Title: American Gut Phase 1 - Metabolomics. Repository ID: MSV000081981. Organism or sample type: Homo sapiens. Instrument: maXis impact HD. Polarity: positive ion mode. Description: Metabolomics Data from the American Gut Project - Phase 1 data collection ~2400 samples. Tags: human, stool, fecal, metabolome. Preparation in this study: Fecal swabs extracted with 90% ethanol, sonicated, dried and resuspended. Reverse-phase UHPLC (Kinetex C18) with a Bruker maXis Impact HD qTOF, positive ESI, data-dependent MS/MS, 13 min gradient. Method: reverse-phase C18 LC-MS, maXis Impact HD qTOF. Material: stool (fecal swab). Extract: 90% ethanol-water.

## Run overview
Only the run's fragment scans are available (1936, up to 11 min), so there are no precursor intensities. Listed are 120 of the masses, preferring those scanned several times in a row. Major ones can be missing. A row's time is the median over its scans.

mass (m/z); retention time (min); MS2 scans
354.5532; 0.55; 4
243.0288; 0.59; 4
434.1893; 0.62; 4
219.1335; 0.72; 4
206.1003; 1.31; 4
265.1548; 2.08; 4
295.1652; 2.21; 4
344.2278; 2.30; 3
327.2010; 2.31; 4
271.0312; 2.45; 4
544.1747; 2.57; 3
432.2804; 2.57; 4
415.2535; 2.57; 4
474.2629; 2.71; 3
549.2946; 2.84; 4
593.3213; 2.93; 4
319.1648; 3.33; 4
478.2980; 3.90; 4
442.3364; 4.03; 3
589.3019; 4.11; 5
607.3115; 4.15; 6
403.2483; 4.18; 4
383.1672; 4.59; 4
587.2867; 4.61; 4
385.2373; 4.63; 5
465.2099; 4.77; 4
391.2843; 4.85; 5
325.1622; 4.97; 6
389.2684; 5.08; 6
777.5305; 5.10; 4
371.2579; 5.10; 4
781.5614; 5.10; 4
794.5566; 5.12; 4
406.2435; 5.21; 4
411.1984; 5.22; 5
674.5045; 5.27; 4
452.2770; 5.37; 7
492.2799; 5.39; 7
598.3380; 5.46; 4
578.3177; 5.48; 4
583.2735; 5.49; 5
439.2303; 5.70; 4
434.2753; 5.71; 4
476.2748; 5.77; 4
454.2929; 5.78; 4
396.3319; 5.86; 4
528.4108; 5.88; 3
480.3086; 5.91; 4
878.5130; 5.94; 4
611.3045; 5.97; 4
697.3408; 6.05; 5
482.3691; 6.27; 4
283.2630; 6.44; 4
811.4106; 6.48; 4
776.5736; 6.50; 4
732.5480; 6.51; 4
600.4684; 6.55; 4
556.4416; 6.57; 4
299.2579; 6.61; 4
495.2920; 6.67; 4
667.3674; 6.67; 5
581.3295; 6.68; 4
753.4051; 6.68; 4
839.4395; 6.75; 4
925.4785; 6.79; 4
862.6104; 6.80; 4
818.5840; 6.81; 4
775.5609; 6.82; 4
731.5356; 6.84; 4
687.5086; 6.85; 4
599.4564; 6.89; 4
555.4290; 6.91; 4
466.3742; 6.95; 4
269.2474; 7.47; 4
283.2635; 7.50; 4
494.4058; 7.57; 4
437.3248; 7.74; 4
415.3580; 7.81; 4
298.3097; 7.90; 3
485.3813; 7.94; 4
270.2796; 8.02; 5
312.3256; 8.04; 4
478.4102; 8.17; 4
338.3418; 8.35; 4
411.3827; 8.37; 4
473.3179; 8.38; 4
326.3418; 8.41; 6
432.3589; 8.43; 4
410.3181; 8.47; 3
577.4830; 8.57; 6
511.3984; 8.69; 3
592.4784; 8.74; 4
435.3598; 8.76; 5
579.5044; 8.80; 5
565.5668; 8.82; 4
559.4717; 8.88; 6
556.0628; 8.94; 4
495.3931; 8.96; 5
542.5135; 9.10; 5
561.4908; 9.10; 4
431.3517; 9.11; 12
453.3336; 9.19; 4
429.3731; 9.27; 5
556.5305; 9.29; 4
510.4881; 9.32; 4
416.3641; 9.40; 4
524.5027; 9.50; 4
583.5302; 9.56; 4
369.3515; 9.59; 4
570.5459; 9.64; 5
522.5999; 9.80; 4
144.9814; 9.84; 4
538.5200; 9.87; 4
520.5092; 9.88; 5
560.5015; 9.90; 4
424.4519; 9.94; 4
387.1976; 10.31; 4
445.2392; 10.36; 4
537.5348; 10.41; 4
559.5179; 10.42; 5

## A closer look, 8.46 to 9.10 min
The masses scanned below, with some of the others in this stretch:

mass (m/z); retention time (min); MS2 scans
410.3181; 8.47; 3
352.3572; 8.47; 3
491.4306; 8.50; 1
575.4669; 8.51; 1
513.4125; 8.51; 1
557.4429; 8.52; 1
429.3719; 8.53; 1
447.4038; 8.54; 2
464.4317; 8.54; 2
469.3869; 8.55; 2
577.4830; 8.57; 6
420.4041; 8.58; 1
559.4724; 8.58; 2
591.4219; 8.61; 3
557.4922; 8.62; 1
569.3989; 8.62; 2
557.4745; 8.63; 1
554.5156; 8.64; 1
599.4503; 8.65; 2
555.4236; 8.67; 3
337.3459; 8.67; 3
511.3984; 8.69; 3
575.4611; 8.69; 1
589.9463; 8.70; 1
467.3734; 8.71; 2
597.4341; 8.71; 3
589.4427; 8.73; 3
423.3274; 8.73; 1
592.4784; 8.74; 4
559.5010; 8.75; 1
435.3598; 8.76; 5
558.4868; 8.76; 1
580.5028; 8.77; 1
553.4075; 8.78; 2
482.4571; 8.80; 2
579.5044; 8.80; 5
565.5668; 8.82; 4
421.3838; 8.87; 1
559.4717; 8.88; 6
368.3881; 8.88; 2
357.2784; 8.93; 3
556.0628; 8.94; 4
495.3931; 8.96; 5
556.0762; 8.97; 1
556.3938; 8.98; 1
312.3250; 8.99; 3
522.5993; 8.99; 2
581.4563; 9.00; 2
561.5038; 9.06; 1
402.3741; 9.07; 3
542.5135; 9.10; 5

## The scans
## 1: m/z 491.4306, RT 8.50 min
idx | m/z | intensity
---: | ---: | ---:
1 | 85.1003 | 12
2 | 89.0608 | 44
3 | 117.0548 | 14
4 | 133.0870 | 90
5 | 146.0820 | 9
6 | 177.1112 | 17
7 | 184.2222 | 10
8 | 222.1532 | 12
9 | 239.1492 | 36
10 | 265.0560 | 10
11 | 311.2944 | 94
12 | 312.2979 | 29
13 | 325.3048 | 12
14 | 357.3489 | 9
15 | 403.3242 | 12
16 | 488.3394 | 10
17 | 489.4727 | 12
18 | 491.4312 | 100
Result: Composition C28H59O6+; not identified further. A better scan would help confirm this.

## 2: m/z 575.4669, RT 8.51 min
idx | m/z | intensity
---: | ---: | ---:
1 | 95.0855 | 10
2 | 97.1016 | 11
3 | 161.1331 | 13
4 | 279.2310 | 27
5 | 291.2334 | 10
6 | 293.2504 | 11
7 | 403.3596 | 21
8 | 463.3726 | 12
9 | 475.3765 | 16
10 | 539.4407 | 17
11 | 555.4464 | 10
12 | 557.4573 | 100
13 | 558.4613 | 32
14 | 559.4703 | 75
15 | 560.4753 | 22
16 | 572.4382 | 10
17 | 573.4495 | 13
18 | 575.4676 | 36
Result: Best ion formula, uncertain: C36H63O5+.

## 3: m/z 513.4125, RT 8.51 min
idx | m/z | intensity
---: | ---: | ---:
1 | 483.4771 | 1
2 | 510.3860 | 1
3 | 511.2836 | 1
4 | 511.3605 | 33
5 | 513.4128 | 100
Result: Best ion formula, uncertain: C28H58NaO6+. Another ion of the same compound would help confirm this.

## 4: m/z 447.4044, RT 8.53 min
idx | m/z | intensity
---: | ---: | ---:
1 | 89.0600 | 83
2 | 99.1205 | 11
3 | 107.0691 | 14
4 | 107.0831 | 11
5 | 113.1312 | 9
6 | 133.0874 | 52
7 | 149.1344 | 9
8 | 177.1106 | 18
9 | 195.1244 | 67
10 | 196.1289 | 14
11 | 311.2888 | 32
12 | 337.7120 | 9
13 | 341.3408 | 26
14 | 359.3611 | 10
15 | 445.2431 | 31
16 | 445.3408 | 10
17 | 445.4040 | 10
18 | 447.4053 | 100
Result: Best ion formula, uncertain: C26H55O5+. A better scan would help confirm this.

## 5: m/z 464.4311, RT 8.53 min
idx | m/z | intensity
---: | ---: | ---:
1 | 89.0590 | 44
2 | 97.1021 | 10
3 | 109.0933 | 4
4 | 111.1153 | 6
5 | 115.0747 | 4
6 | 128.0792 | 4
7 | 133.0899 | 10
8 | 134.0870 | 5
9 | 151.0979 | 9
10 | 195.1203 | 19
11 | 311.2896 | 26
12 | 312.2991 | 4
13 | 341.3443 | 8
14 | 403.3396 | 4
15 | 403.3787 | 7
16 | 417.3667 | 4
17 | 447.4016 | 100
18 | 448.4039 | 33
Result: Best ion formula, uncertain: C26H58NO5+. Another ion of the same compound would help confirm this. (p = 0.87).
Peak formulas, by exact mass: 447.4016 C26H55O5+; 403.3787 C24H51O4+

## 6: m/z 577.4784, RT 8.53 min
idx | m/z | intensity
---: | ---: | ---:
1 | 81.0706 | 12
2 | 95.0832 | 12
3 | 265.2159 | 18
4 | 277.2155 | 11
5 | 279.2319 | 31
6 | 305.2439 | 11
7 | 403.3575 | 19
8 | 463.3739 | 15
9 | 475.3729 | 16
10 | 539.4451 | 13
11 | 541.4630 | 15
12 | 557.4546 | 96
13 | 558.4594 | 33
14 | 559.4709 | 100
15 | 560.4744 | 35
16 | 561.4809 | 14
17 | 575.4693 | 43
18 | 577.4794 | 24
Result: Best ion formula, uncertain: C36H65O5+.

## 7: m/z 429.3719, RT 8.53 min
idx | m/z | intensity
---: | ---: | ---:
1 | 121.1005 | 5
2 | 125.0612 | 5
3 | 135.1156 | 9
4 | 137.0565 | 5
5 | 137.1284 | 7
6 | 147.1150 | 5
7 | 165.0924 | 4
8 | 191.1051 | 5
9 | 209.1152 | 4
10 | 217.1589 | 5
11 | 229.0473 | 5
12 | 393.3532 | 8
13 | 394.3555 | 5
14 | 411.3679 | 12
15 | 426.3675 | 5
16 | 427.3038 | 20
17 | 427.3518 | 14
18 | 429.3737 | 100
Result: Best ion formula, uncertain: C29H49O2+.

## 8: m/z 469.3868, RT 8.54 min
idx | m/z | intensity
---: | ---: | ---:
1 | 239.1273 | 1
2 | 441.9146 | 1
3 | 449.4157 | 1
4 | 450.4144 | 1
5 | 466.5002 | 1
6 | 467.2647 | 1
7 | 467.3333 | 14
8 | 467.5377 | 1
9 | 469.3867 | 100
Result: Best ion formula, uncertain: C26H54NaO5+. Another ion of the same compound would help confirm this.

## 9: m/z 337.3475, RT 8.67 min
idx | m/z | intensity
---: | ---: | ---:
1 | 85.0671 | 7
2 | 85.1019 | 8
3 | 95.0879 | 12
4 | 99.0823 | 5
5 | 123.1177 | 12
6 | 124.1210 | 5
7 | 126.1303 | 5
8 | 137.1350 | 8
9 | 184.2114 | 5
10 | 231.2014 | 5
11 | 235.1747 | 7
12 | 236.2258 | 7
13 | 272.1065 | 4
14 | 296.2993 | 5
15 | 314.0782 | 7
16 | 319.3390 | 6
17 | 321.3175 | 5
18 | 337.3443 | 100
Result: Best ion formula, uncertain: C23H45O+. A better scan would help confirm this.

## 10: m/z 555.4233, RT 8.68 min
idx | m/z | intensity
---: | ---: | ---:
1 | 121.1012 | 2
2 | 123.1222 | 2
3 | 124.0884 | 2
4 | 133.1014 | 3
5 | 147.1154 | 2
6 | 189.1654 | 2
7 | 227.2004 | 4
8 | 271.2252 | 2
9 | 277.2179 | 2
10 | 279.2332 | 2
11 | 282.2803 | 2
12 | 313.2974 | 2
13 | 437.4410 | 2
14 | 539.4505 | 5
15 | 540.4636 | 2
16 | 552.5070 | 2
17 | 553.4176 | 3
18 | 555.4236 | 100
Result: Best ion formula, uncertain: C30H60NaO7+. A better scan would help confirm this.

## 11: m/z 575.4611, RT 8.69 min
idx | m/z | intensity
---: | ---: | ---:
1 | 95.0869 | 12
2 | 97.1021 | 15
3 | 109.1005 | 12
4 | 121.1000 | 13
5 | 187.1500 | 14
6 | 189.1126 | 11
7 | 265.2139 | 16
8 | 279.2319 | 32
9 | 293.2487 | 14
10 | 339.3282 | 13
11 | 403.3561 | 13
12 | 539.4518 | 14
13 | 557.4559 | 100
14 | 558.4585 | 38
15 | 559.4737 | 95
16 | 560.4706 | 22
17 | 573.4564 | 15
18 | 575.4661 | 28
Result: Small ions: 109.1005 C8H13+.

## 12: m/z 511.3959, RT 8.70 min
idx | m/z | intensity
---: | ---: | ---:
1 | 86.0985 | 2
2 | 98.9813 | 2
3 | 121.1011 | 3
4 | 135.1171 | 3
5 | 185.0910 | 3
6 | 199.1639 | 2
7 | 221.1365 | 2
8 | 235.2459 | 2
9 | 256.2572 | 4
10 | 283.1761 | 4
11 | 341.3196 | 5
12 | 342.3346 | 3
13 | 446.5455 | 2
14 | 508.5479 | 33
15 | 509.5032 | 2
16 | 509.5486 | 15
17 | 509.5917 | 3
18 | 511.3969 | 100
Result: Best ion formula, uncertain: C28H56NaO6+. A better scan would help confirm this.

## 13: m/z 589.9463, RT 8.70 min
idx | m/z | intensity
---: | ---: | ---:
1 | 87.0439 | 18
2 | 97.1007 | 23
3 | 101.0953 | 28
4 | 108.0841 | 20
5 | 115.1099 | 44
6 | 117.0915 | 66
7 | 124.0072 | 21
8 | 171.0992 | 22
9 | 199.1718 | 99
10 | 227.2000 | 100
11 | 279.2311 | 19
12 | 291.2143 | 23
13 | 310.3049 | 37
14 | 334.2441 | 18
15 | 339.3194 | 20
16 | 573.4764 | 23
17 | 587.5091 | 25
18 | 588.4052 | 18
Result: Small ions: 117.0915 C6H13O2+, 97.1007 C7H13+, 87.0439 C4H7O2+.

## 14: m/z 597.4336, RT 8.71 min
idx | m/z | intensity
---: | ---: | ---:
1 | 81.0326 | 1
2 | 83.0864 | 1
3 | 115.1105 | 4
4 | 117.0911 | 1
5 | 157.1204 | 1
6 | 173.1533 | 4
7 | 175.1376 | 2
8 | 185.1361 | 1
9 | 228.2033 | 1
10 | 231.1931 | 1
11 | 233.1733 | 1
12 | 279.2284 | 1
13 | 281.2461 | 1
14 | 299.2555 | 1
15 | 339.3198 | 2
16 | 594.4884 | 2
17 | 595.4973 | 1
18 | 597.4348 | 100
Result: Best ion formula, uncertain: C32H62NaO8+. Another ion of the same compound would help confirm this.

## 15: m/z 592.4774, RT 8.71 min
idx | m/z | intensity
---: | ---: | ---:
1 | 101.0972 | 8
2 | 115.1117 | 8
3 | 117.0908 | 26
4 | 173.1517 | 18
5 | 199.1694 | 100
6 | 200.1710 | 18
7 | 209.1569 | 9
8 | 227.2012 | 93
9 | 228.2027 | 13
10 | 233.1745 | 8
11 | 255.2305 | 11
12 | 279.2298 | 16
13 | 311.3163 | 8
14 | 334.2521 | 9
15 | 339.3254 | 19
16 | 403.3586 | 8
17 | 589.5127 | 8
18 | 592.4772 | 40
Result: Best ion formula, uncertain: C32H66NO8+. Another ion of the same compound would help confirm this. (p = 0.79).
Peak formulas, by exact mass: 592.4772 C32H66NO8+ precursor; 339.3254 C22H43O2+; 279.2298 C18H31O2+; 255.2305 C16H31O2+; 233.1745 C12H25O4+; 227.2012 C14H27O2+; 199.1694 C12H23O2+; 117.0908 C6H13O2+; 115.1117 C7H15O+

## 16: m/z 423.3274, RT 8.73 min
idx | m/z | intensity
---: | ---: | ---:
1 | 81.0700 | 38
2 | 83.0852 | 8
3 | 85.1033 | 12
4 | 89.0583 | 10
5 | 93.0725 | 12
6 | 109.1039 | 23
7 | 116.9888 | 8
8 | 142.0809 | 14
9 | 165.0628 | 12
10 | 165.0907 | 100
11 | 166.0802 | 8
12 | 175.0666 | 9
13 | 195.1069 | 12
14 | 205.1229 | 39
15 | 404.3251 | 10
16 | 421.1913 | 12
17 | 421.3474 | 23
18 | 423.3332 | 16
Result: Ion C29H43O2+, likely [M+H]+ of C29H42O2; structure open. A better scan would help confirm this. (p = 0.75).
Peak formulas, by exact mass: 205.1229 C13H17O2+; 165.0907 C10H13O2+; 83.0852 C6H11+; 81.0700 C6H9+
Chance of each structure: CC(C)=CCCC(C)=CC=CC(C)=CCCC1(C)CCc2c(C)c(O)c(C)c(C)c2O1 as [M+H]+: 0.19; Vatiquinone, CC(C)=CCCC(C)=CCCC(C)=CCCC(C)(O)CCC1=C(C)C(=O)C(C)=C(C)C1=O as [M+H-H2O]+: 0.06; not listed: 0.75

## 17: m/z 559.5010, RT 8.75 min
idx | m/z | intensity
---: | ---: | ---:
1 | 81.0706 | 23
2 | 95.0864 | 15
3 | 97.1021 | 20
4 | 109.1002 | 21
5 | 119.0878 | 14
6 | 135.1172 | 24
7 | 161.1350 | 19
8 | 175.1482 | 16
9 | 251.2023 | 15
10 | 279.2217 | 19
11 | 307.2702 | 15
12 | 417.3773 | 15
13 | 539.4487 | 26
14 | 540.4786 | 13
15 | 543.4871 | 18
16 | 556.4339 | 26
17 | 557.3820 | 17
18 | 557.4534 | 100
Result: Small ions: 135.1172 C10H15+, 109.1002 C8H13+, 95.0864 C7H11+, 81.0706 C6H9+.

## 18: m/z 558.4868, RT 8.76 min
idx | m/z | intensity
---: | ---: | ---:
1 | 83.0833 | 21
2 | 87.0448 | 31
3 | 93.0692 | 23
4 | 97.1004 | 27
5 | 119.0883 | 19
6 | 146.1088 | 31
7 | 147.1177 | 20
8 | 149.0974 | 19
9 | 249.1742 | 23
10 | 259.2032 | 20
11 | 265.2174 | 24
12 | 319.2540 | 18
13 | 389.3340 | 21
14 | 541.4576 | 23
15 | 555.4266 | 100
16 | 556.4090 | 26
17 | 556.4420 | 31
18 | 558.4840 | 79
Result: Best ion formula, uncertain: C34H65NNaO3+. Another ion of the same compound would help confirm this.

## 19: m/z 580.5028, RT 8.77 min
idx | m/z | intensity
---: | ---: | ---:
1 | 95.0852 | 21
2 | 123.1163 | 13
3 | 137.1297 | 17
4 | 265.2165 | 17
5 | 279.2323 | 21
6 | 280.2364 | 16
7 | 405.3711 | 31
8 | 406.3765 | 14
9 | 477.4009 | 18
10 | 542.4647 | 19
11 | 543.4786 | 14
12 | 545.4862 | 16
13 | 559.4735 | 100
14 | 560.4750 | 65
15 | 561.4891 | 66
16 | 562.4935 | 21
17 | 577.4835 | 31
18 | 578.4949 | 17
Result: Small ions: 123.1163 C9H15+, 95.0852 C7H11+. Candidate ion formulas, none certain: C34H66N3O4+ 0.10.

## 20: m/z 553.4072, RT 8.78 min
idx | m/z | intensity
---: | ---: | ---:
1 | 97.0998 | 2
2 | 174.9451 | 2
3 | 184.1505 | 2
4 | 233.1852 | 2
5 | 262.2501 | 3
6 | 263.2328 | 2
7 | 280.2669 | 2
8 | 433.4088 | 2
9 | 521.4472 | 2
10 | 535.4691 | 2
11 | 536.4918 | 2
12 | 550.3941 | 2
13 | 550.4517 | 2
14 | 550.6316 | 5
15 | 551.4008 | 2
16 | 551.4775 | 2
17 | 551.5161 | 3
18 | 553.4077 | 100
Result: Best ion formula, uncertain: C30H58NaO7+. A better scan would help confirm this.

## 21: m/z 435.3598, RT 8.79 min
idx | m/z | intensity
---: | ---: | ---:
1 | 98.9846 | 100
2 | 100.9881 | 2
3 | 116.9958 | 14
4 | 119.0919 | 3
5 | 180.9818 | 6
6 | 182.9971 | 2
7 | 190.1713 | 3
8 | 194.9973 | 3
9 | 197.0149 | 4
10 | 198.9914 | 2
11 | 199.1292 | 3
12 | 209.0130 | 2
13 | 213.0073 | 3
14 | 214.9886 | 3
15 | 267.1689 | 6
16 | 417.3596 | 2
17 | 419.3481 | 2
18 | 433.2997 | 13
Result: [M+H]+ of C24H51O4P; best candidate, uncertain: Tris(2-ethylhexyl)phosphate, CCCCC(CC)COP(=O)(OCC(CC)CCCC)OCC(CC)CCCC. (p = 0.64). Class: Organic phosphoric acids and derivatives.
Peak formulas, by exact mass: 98.9846 H4O4P+
Chance of each structure for C24H51O4P [M+H]+: Tris(2-ethylhexyl)phosphate, CCCCC(CC)COP(=O)(OCC(CC)CCCC)OCC(CC)CCCC: 0.64; dodecyl dihexyl phosphate, CCCCCCCCCCCCOP(=O)(OCCCCCC)OCCCCCC: 0.08; trioctyl phosphate, CCCCCCCCOP(=O)(OCCCCCCCC)OCCCCCCCC: 0.06; didodecyl hydrogen phosphate, CCCCCCCCCCCCOP(=O)(O)OCCCCCCCCCCCC: 0.03; not listed: 0.19

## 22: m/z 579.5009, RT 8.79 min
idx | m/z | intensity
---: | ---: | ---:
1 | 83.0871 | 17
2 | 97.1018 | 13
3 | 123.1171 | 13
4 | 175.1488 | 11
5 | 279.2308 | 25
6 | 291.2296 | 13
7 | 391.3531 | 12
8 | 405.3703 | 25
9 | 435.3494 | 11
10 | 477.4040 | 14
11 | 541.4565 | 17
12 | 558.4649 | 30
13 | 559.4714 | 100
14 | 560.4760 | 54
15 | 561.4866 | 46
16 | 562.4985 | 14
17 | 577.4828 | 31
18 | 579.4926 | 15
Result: Best ion formula, uncertain: C36H67O5+. A better scan would help confirm this.

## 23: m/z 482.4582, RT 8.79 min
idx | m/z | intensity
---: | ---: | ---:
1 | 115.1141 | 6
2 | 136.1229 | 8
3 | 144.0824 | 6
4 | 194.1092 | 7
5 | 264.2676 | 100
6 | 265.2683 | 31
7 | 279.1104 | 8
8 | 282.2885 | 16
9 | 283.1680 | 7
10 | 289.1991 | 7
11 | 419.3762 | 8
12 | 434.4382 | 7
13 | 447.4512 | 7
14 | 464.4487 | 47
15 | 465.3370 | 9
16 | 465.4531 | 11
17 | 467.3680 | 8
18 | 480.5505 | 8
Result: Precursor loses H2O to 464.4487.

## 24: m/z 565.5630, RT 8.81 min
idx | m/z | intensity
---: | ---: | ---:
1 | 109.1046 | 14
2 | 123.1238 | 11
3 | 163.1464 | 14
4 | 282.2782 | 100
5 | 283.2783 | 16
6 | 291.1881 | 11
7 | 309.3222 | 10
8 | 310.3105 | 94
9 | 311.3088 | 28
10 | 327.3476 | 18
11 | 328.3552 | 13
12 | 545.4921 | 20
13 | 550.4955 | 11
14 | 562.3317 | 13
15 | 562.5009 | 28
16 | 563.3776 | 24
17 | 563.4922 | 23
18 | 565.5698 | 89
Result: Best ion formula, uncertain: C36H73N2O2+. A better scan would help confirm this.

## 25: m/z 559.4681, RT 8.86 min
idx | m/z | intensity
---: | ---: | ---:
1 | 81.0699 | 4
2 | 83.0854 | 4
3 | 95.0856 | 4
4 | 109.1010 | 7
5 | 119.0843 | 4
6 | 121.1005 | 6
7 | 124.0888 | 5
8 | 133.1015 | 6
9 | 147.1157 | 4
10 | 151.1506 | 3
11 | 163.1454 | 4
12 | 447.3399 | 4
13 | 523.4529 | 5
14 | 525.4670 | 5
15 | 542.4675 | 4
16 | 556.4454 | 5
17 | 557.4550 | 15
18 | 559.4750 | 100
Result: Best ion formula, uncertain: C36H63O4+. A better scan would help confirm this.

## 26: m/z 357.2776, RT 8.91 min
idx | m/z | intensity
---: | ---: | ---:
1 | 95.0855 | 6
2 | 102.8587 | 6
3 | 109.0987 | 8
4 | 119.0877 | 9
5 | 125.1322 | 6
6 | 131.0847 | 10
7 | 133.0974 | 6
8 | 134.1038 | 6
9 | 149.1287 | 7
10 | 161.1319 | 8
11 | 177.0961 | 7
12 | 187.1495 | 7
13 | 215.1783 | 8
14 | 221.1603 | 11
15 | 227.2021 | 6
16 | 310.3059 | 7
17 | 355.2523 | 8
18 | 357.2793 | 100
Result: Best ion formula, uncertain: C24H37O2+.

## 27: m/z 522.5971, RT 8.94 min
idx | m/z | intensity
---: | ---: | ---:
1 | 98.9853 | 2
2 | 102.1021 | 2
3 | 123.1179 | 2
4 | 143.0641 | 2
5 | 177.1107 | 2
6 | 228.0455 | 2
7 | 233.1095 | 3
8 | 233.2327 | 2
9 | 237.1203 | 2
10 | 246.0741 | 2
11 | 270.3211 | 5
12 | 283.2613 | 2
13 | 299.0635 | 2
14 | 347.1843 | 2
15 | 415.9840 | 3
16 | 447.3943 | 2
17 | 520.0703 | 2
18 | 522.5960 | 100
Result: Best ion formula, uncertain: C36H76N+.

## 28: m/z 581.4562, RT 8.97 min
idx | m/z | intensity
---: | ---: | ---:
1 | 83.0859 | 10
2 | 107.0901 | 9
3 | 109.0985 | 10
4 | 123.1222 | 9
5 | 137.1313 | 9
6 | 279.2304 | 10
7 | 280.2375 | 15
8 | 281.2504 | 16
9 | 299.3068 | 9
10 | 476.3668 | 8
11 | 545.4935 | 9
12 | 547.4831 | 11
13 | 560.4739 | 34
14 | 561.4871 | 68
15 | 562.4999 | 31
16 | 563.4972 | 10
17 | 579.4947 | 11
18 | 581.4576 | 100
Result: Best ion formula, uncertain: C36H62NaO4+. Another ion of the same compound would help confirm this. Much of the strong signal is not assigned to this ion.

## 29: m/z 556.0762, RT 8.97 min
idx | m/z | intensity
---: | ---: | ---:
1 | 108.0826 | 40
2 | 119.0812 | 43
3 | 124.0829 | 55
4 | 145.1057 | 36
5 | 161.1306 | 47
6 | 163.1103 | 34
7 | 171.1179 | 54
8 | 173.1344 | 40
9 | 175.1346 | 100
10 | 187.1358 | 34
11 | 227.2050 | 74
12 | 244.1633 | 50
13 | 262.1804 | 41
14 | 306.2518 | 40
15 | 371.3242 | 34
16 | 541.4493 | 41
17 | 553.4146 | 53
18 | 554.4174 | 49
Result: Small ions: 119.0812 C4H11N2O2+.

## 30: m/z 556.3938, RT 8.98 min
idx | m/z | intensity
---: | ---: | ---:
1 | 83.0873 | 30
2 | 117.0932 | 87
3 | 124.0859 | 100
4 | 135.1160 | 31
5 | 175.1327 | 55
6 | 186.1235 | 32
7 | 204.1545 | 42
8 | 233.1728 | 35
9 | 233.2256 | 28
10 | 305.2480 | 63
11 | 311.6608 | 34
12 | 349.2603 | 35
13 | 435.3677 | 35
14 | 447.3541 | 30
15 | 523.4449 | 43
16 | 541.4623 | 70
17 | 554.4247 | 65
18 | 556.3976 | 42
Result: Small ions: 135.1160 C10H15+, 124.0859 C6H10N3+.

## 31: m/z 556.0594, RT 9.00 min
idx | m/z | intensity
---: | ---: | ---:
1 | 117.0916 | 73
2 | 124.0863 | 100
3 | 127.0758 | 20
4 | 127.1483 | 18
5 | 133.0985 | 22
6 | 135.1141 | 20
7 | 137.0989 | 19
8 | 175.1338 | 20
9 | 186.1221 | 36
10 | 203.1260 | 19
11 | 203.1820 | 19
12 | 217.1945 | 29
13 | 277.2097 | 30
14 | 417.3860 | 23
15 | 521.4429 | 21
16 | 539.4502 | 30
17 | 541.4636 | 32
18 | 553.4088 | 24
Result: Small ions: 127.1483 C9H19+, 127.0758 C7H11O2+, 124.0863 C6H10N3+, 117.0916 C6H13O2+.

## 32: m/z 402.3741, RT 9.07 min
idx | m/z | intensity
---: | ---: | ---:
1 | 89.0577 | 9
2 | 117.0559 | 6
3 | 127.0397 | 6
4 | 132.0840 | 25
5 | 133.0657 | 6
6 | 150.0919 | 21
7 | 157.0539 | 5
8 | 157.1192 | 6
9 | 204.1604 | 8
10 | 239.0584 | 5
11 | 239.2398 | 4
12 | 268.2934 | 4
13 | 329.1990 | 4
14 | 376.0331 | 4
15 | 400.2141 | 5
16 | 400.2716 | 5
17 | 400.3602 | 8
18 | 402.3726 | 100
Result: Best ion formula, uncertain: C27H48NO+. A better scan would help confirm this.

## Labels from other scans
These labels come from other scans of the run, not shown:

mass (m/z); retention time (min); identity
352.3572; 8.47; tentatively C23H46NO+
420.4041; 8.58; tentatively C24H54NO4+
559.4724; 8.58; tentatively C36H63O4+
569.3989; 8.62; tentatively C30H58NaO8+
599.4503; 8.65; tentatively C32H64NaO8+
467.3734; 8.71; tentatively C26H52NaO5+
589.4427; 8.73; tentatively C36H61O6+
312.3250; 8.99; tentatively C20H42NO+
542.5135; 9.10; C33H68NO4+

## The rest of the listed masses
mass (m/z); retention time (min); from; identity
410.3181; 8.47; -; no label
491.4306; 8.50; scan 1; probably C28H59O6+
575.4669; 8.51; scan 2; tentatively C36H63O5+
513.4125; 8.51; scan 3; tentatively C28H58NaO6+
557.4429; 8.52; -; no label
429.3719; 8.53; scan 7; tentatively C29H49O2+
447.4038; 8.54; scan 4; tentatively C26H55O5+
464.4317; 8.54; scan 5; tentatively C26H58NO5+
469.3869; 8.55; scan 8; tentatively C26H54NaO5+
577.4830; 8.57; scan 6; tentatively C36H65O5+
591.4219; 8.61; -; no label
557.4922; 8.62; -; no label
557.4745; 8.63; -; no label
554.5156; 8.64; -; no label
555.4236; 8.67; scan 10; tentatively C30H60NaO7+
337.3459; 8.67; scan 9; tentatively C23H45O+
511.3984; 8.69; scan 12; tentatively C28H56NaO6+
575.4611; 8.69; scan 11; no label
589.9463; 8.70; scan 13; no label
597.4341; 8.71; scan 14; tentatively C32H62NaO8+
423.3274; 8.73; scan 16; probably C29H42O2 [M+H]+
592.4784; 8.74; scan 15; tentatively C32H66NO8+
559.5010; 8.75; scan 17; no label
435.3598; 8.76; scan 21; tentatively Tris(2-ethylhexyl)phosphate, C24H51O4P [M+H]+, usually a lab contaminant
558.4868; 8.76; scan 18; tentatively C34H65NNaO3+
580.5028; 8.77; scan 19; no label
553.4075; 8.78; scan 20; tentatively C30H58NaO7+
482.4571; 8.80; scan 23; no label
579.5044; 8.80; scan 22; tentatively C36H67O5+
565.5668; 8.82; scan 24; tentatively C36H73N2O2+
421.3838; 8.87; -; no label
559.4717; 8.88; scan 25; tentatively C36H63O4+
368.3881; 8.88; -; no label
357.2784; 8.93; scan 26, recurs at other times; tentatively C24H37O2+ (perhaps background, or a peak's tail)
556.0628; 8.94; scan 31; no label
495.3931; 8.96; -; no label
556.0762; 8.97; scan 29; no label
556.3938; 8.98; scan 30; no label
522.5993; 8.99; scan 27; tentatively C36H76N+
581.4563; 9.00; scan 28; tentatively C36H62NaO4+ (the spectrum may be mixed)
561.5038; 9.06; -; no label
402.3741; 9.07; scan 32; tentatively C27H48NO+